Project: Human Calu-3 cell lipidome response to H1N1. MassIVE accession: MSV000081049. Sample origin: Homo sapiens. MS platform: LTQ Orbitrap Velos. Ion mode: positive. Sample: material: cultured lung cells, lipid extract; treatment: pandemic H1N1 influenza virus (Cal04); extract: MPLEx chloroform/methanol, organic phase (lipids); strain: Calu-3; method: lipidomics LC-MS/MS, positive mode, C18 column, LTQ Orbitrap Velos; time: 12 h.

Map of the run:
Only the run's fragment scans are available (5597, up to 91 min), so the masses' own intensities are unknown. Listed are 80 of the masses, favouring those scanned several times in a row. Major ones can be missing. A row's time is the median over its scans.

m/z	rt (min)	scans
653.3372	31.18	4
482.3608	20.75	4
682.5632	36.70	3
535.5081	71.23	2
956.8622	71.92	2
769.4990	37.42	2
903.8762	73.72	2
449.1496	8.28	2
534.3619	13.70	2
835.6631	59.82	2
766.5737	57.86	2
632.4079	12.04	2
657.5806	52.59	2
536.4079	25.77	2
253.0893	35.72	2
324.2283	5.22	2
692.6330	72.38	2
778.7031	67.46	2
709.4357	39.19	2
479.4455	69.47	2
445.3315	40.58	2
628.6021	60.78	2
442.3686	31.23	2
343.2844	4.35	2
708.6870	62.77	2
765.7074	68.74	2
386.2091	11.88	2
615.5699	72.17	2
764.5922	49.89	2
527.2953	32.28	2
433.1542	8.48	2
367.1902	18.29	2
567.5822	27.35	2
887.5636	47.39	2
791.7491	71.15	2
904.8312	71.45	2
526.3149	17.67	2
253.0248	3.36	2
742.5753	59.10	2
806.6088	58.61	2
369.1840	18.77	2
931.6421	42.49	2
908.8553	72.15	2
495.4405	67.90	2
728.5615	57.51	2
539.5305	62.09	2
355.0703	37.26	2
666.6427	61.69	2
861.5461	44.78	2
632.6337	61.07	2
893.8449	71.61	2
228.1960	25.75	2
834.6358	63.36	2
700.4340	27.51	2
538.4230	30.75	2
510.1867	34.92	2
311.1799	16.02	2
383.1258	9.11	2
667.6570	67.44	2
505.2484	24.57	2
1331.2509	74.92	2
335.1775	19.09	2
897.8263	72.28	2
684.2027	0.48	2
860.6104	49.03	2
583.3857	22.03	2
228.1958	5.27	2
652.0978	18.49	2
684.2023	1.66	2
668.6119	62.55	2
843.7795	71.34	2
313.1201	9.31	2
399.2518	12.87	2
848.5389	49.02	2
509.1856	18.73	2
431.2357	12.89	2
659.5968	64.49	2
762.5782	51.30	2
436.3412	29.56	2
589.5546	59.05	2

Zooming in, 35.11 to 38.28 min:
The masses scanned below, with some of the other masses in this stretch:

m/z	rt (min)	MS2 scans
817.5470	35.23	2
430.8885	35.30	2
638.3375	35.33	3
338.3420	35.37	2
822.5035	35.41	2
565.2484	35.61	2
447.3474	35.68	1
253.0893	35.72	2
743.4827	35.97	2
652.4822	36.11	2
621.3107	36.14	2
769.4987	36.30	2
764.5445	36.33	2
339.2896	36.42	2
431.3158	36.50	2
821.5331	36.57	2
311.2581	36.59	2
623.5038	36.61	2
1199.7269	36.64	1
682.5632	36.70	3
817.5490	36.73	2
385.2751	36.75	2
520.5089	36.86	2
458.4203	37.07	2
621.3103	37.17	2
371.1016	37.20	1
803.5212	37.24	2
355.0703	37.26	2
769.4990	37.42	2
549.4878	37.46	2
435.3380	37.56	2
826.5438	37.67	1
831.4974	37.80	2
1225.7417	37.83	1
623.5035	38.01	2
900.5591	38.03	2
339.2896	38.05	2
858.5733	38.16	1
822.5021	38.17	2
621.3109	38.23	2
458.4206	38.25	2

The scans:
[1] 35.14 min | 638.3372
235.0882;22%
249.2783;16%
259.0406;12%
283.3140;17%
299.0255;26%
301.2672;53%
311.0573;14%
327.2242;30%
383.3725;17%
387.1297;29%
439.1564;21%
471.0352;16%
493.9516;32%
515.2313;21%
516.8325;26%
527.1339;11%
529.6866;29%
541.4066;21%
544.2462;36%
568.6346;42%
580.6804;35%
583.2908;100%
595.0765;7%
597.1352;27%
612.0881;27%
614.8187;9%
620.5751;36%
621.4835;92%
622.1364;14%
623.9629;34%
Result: Ion formula probably C33H54NO7P2+. Another ion of the same compound would help confirm this.

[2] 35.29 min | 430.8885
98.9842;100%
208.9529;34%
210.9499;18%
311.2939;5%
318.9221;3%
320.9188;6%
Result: Reads as inorganic or metal-containing ion.

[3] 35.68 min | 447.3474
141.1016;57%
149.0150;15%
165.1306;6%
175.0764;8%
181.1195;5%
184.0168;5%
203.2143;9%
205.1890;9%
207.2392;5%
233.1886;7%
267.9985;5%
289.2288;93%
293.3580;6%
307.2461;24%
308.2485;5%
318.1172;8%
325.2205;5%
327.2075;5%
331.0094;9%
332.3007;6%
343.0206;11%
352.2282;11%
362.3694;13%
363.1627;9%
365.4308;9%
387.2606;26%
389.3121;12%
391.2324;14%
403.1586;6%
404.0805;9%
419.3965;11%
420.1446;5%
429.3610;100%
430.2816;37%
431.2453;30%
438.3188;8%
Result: Ion formula probably C28H47O4+. A better scan would help confirm this. Much of the strong signal is not assigned to this ion.

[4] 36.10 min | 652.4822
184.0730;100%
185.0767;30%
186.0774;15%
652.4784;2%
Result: Ion formula probably C34H69NO8P+. What was isolated is the M+2 isotope of that ion.

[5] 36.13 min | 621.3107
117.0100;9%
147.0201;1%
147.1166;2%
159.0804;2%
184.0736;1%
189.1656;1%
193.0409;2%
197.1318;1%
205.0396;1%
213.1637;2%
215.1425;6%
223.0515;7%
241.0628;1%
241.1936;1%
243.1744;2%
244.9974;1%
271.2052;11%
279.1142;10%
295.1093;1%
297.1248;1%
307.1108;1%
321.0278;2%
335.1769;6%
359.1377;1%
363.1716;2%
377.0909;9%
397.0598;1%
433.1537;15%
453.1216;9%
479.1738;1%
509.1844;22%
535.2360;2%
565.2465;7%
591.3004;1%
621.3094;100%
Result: Likely formula C33H50O7P2 ([M+H]+, ion C33H51O7P2+). Likely class: Benzene and substituted derivatives.
Peaks:
  147.1166 = C11H15+
  159.0804 = C11H11O+
  213.1637 = C16H21+
  215.1425 = C15H19O+
  223.0515 = C11H12O3P+
  243.1744 = C17H23O+
  244.9974 = C5H11O7P2+
  271.2052 = C19H27O+
  279.1142 = C15H20O3P+
  295.1093 = C15H20O4P+
  321.0278 = C11H15O7P2+
  335.1769 = C19H28O3P+
  377.0909 = C15H23O7P2+
  397.0598 = C17H19O7P2+
  433.1537 = C19H31O7P2+
  453.1216 = C21H27O7P2+
  479.1738 = C24H33O6P2+
  509.1844 = C25H35O7P2+
  535.2360 = C28H41O6P2+ (C5H10O lost)
  565.2465 = C29H43O7P2+ (C4H8 lost)
  621.3094 = C33H51O7P2+ precursor

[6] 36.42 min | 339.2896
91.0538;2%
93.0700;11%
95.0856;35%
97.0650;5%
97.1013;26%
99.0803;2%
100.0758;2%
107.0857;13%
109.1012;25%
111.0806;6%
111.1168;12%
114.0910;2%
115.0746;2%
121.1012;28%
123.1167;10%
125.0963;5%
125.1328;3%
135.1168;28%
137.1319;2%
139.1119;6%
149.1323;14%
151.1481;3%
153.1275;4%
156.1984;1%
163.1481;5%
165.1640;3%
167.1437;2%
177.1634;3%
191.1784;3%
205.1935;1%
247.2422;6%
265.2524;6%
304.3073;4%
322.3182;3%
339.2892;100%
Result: Composition C21H39O3+; not identified further.
Peaks:
  91.0538 = C7H7+
  93.0700 = C7H9+
  95.0856 = C7H11+
  97.0650 = C6H9O+
  97.1013 = C7H13+
  99.0803 = C6H11O+
  107.0857 = C8H11+
  109.1012 = C8H13+
  111.0806 = C7H11O+
  111.1168 = C8H15+
  115.0746 = C6H11O2+
  121.1012 = C9H13+
  123.1167 = C9H15+
  125.0963 = C8H13O+
  125.1328 = C9H17+
  135.1168 = C10H15+
  137.1319 = C10H17+
  139.1119 = C9H15O+
  149.1323 = C11H17+
  151.1481 = C11H19+
  153.1275 = C10H17O+
  163.1481 = C12H19+
  165.1640 = C12H21+
  167.1437 = C11H19O+
  177.1634 = C13H21+
  191.1784 = C14H23+
  247.2422 = C18H31+ (C3H8O3 lost)
  265.2524 = C18H33O+ (C3H6O2 lost)
  339.2892 = C21H39O3+ precursor

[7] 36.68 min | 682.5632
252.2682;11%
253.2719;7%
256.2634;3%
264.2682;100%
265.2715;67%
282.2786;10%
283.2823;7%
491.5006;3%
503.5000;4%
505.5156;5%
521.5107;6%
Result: Likely formula C40H77NO8 ([M+H-H2O]+, ion C40H76NO7+).
Peaks:
  252.2682 = C17H34N+
  264.2682 = C18H34N+
  282.2786 = C18H36NO+
  521.5107 = C38H65+

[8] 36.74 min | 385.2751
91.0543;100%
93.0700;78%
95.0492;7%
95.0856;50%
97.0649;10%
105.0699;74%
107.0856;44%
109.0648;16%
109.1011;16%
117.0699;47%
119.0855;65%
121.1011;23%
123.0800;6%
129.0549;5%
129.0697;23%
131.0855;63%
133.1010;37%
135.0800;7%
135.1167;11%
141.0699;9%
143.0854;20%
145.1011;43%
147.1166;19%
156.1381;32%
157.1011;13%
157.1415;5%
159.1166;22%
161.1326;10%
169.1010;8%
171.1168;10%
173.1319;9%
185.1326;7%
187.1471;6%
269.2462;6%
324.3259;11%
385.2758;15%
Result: Composition C25H37O3+; not identified further.
Peaks:
  91.0543 = C7H7+
  93.0700 = C7H9+
  95.0492 = C6H7O+
  95.0856 = C7H11+
  97.0649 = C6H9O+
  105.0699 = C8H9+
  107.0856 = C8H11+
  109.0648 = C7H9O+
  109.1011 = C8H13+
  117.0699 = C9H9+
  119.0855 = C9H11+
  121.1011 = C9H13+
  123.0800 = C8H11O+
  129.0549 = C6H9O3+
  129.0697 = C10H9+
  131.0855 = C10H11+
  133.1010 = C10H13+
  135.0800 = C9H11O+
  135.1167 = C10H15+
  141.0699 = C11H9+
  143.0854 = C11H11+
  145.1011 = C11H13+
  147.1166 = C11H15+
  157.1011 = C12H13+
  159.1166 = C12H15+
  161.1326 = C12H17+
  169.1010 = C13H13+
  171.1168 = C13H15+
  173.1319 = C13H17+
  185.1326 = C14H17+
  187.1471 = C14H19+
  269.2462 = C17H33O2+
  385.2758 = C25H37O3+ precursor

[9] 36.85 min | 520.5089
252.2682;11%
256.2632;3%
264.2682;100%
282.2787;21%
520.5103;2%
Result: ceramide; Cer 18:1;O2/16:0; C34H67NO3; [M+H-H2O]+.
Peaks:
  252.2682 = C17H34N+
  264.2682 = C18H34N+
  282.2787 = C18H36NO+
  520.5103 = C34H66NO2+ precursor

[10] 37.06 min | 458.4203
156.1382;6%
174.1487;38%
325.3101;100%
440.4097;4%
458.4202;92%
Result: Likely formula C27H55NO4 ([M+H]+, ion C27H56NO4+). Likely class: Fatty Acyls.
Peaks:
  156.1382 = C9H18NO+
  174.1487 = C9H20NO2+
  325.3101 = C21H41O2+
  440.4097 = C27H54NO3+ (H2O lost)
  458.4202 = C27H56NO4+ precursor
Possible structures for C27H55NO4 [M+H]+ (probability):
  CCCCCCCCCCCCCCCCCC(=O)OC(C)CN(CC(C)O)CC(C)O (in silico): 10%
  not listed: 90%

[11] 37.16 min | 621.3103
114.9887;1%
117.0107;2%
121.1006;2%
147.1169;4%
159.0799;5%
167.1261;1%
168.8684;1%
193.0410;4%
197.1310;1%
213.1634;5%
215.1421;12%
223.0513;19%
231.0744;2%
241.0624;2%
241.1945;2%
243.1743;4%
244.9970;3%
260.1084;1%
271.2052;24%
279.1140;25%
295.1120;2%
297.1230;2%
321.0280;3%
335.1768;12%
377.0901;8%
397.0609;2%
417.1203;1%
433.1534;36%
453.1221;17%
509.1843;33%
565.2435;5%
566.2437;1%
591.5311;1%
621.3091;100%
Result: Likely formula C33H50O7P2 ([M+H]+, ion C33H51O7P2+). Likely class: Benzene and substituted derivatives.
Peaks:
  121.1006 = C9H13+
  147.1169 = C11H15+
  159.0799 = C11H11O+
  197.1310 = C8H22O3P+
  213.1634 = C16H21+
  215.1421 = C15H19O+
  223.0513 = C11H12O3P+
  241.0624 = C11H14O4P+
  241.1945 = C18H25+
  243.1743 = C17H23O+
  244.9970 = C5H11O7P2+
  271.2052 = C19H27O+
  279.1140 = C15H20O3P+
  295.1120 = C22H15O+
  321.0280 = C11H15O7P2+
  335.1768 = C19H28O3P+
  377.0901 = C15H23O7P2+
  397.0609 = C17H19O7P2+
  433.1534 = C19H31O7P2+
  453.1221 = C21H27O7P2+
  509.1843 = C25H35O7P2+
  621.3091 = C33H51O7P2+ precursor

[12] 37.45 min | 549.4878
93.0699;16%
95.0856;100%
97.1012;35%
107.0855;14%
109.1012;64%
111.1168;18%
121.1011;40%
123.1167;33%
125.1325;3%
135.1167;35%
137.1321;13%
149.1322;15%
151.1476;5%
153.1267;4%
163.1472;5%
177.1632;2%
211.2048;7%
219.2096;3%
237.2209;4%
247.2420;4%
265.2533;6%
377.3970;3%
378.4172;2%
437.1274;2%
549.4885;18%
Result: Likely formula C35H66O5 ([M+H-H2O]+, ion C35H65O4+).
Peaks:
  93.0699 = C7H9+
  95.0856 = C7H11+
  97.1012 = C7H13+
  107.0855 = C8H11+
  109.1012 = C8H13+
  111.1168 = C8H15+
  121.1011 = C9H13+
  123.1167 = C9H15+
  135.1167 = C10H15+
  137.1321 = C10H17+
  149.1322 = C11H17+
  151.1476 = C11H19+
  163.1472 = C12H19+
  211.2048 = C14H27O+
  247.2420 = C18H31+
  265.2533 = C18H33O+
  549.4885 = C35H65O4+ precursor

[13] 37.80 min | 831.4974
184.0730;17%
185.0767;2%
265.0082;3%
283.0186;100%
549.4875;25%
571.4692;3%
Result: Likely formula C41H77O13P ([M+Na]+, ion C41H77NaO13P+). Likely class: Glycerophospholipids.
Peaks:
  283.0186 = C6H13NaO9P+

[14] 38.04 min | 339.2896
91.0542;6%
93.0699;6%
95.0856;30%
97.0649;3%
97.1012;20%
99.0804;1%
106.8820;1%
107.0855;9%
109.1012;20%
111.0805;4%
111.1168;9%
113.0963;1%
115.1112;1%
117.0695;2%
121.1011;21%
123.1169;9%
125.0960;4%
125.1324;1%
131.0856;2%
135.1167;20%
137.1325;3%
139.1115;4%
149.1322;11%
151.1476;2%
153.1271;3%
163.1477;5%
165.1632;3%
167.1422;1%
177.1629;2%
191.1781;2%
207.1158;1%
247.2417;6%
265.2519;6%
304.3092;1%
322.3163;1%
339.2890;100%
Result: Composition C21H39O3+; not identified further.
Peaks:
  91.0542 = C7H7+
  93.0699 = C7H9+
  95.0856 = C7H11+
  97.0649 = C6H9O+
  97.1012 = C7H13+
  99.0804 = C6H11O+
  107.0855 = C8H11+
  109.1012 = C8H13+
  111.0805 = C7H11O+
  111.1168 = C8H15+
  117.0695 = C9H9+
  121.1011 = C9H13+
  123.1169 = C9H15+
  125.0960 = C8H13O+
  125.1324 = C9H17+
  131.0856 = C10H11+
  135.1167 = C10H15+
  137.1325 = C10H17+
  139.1115 = C9H15O+
  149.1322 = C11H17+
  151.1476 = C11H19+
  153.1271 = C10H17O+
  163.1477 = C12H19+
  165.1632 = C12H21+
  167.1422 = C11H19O+
  177.1629 = C13H21+
  247.2417 = C18H31+ (C3H8O3 lost)
  265.2519 = C18H33O+ (C3H6O2 lost)
  339.2890 = C21H39O3+ precursor

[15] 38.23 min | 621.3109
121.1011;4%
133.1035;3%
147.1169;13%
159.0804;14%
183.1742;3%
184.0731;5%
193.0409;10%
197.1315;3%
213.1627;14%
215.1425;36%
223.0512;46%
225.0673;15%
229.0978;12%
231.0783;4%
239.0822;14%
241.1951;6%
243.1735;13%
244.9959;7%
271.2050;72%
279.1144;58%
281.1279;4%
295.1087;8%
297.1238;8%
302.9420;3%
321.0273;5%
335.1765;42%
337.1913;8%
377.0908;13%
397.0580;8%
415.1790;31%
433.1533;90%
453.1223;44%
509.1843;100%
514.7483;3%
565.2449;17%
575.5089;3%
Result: Likely formula C33H50O7P2 ([M+H]+, ion C33H51O7P2+). Likely class: Benzene and substituted derivatives.
Peaks:
  121.1011 = C9H13+
  147.1169 = C11H15+
  159.0804 = C11H11O+
  213.1627 = C16H21+
  215.1425 = C15H19O+
  223.0512 = C11H12O3P+
  225.0673 = C11H14O3P+
  229.0978 = C11H18O3P+
  231.0783 = C10H16O4P+
  239.0822 = C12H16O3P+
  241.1951 = C18H25+
  243.1735 = C17H23O+
  271.2050 = C19H27O+
  279.1144 = C15H20O3P+
  297.1238 = C15H22O4P+
  321.0273 = C11H15O7P2+
  337.1913 = C19H30O3P+
  377.0908 = C15H23O7P2+
  397.0580 = C17H19O7P2+
  415.1790 = C20H33O5P2+
  433.1533 = C19H31O7P2+
  453.1223 = C21H27O7P2+
  509.1843 = C25H35O7P2+
  565.2449 = C29H43O7P2+ (C4H8 lost)

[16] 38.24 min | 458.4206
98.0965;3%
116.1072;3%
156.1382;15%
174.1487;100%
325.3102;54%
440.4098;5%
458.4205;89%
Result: Likely formula C27H55NO4 ([M+H]+, ion C27H56NO4+).
Peaks:
  156.1382 = C9H18NO+
  174.1487 = C9H20NO2+
  325.3102 = C21H41O2+
  440.4098 = C27H54NO3+ (H2O lost)
  458.4205 = C27H56NO4+ precursor
Possible structures for C27H55NO4 [M+H]+ (probability):
  CCCCCCCCCCCCCCCCCC(=O)OC(C)CN(CC(C)O)CC(C)O (in silico): 10%
  not listed: 90%

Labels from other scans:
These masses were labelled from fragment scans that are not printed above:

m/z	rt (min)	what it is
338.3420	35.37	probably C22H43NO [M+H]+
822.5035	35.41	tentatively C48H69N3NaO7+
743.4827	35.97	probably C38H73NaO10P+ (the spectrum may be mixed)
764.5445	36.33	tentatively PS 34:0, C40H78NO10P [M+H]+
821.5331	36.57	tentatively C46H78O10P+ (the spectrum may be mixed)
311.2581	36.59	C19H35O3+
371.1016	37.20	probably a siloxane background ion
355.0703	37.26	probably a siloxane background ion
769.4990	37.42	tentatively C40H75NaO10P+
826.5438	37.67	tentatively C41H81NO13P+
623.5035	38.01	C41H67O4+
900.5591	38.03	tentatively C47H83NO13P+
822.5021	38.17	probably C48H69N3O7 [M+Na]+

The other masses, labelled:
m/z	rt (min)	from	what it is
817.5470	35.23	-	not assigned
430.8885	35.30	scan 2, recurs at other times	probably an inorganic or metal-containing ion (perhaps background, or a peak's tail)
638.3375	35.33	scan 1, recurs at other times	tentatively C33H54NO7P2+ (perhaps background, or a peak's tail)
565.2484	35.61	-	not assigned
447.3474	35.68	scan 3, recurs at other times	tentatively C28H47O4+ (the spectrum may be mixed) (perhaps background, or a peak's tail)
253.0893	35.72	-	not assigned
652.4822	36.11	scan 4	perhaps an isotope peak of C34H69NO8P+
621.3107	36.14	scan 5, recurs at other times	probably C33H50O7P2 [M+H]+ (perhaps background, or a peak's tail)
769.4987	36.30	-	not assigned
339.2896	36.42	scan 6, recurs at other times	C21H39O3+ (perhaps background, or a peak's tail)
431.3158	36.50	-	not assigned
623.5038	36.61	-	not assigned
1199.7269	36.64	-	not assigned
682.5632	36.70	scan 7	probably C40H77NO8 [M+H-H2O]+
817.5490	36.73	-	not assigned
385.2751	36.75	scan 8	C25H37O3+
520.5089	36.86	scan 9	Cer 18:1;O2/16:0, C34H67NO3 [M+H-H2O]+
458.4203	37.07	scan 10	probably C27H55NO4 [M+H]+
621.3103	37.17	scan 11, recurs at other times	probably C33H50O7P2 [M+H]+ (perhaps background, or a peak's tail)
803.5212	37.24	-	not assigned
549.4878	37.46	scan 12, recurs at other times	probably C35H66O5 [M+H-H2O]+ (perhaps background, or a peak's tail)
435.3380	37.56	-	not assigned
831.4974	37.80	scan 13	probably C41H77O13P [M+Na]+
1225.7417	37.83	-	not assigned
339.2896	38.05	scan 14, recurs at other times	C21H39O3+ (perhaps background, or a peak's tail)
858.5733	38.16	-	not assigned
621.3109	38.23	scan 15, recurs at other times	probably C33H50O7P2 [M+H]+ (perhaps background, or a peak's tail)
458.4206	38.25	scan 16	probably C27H55NO4 [M+H]+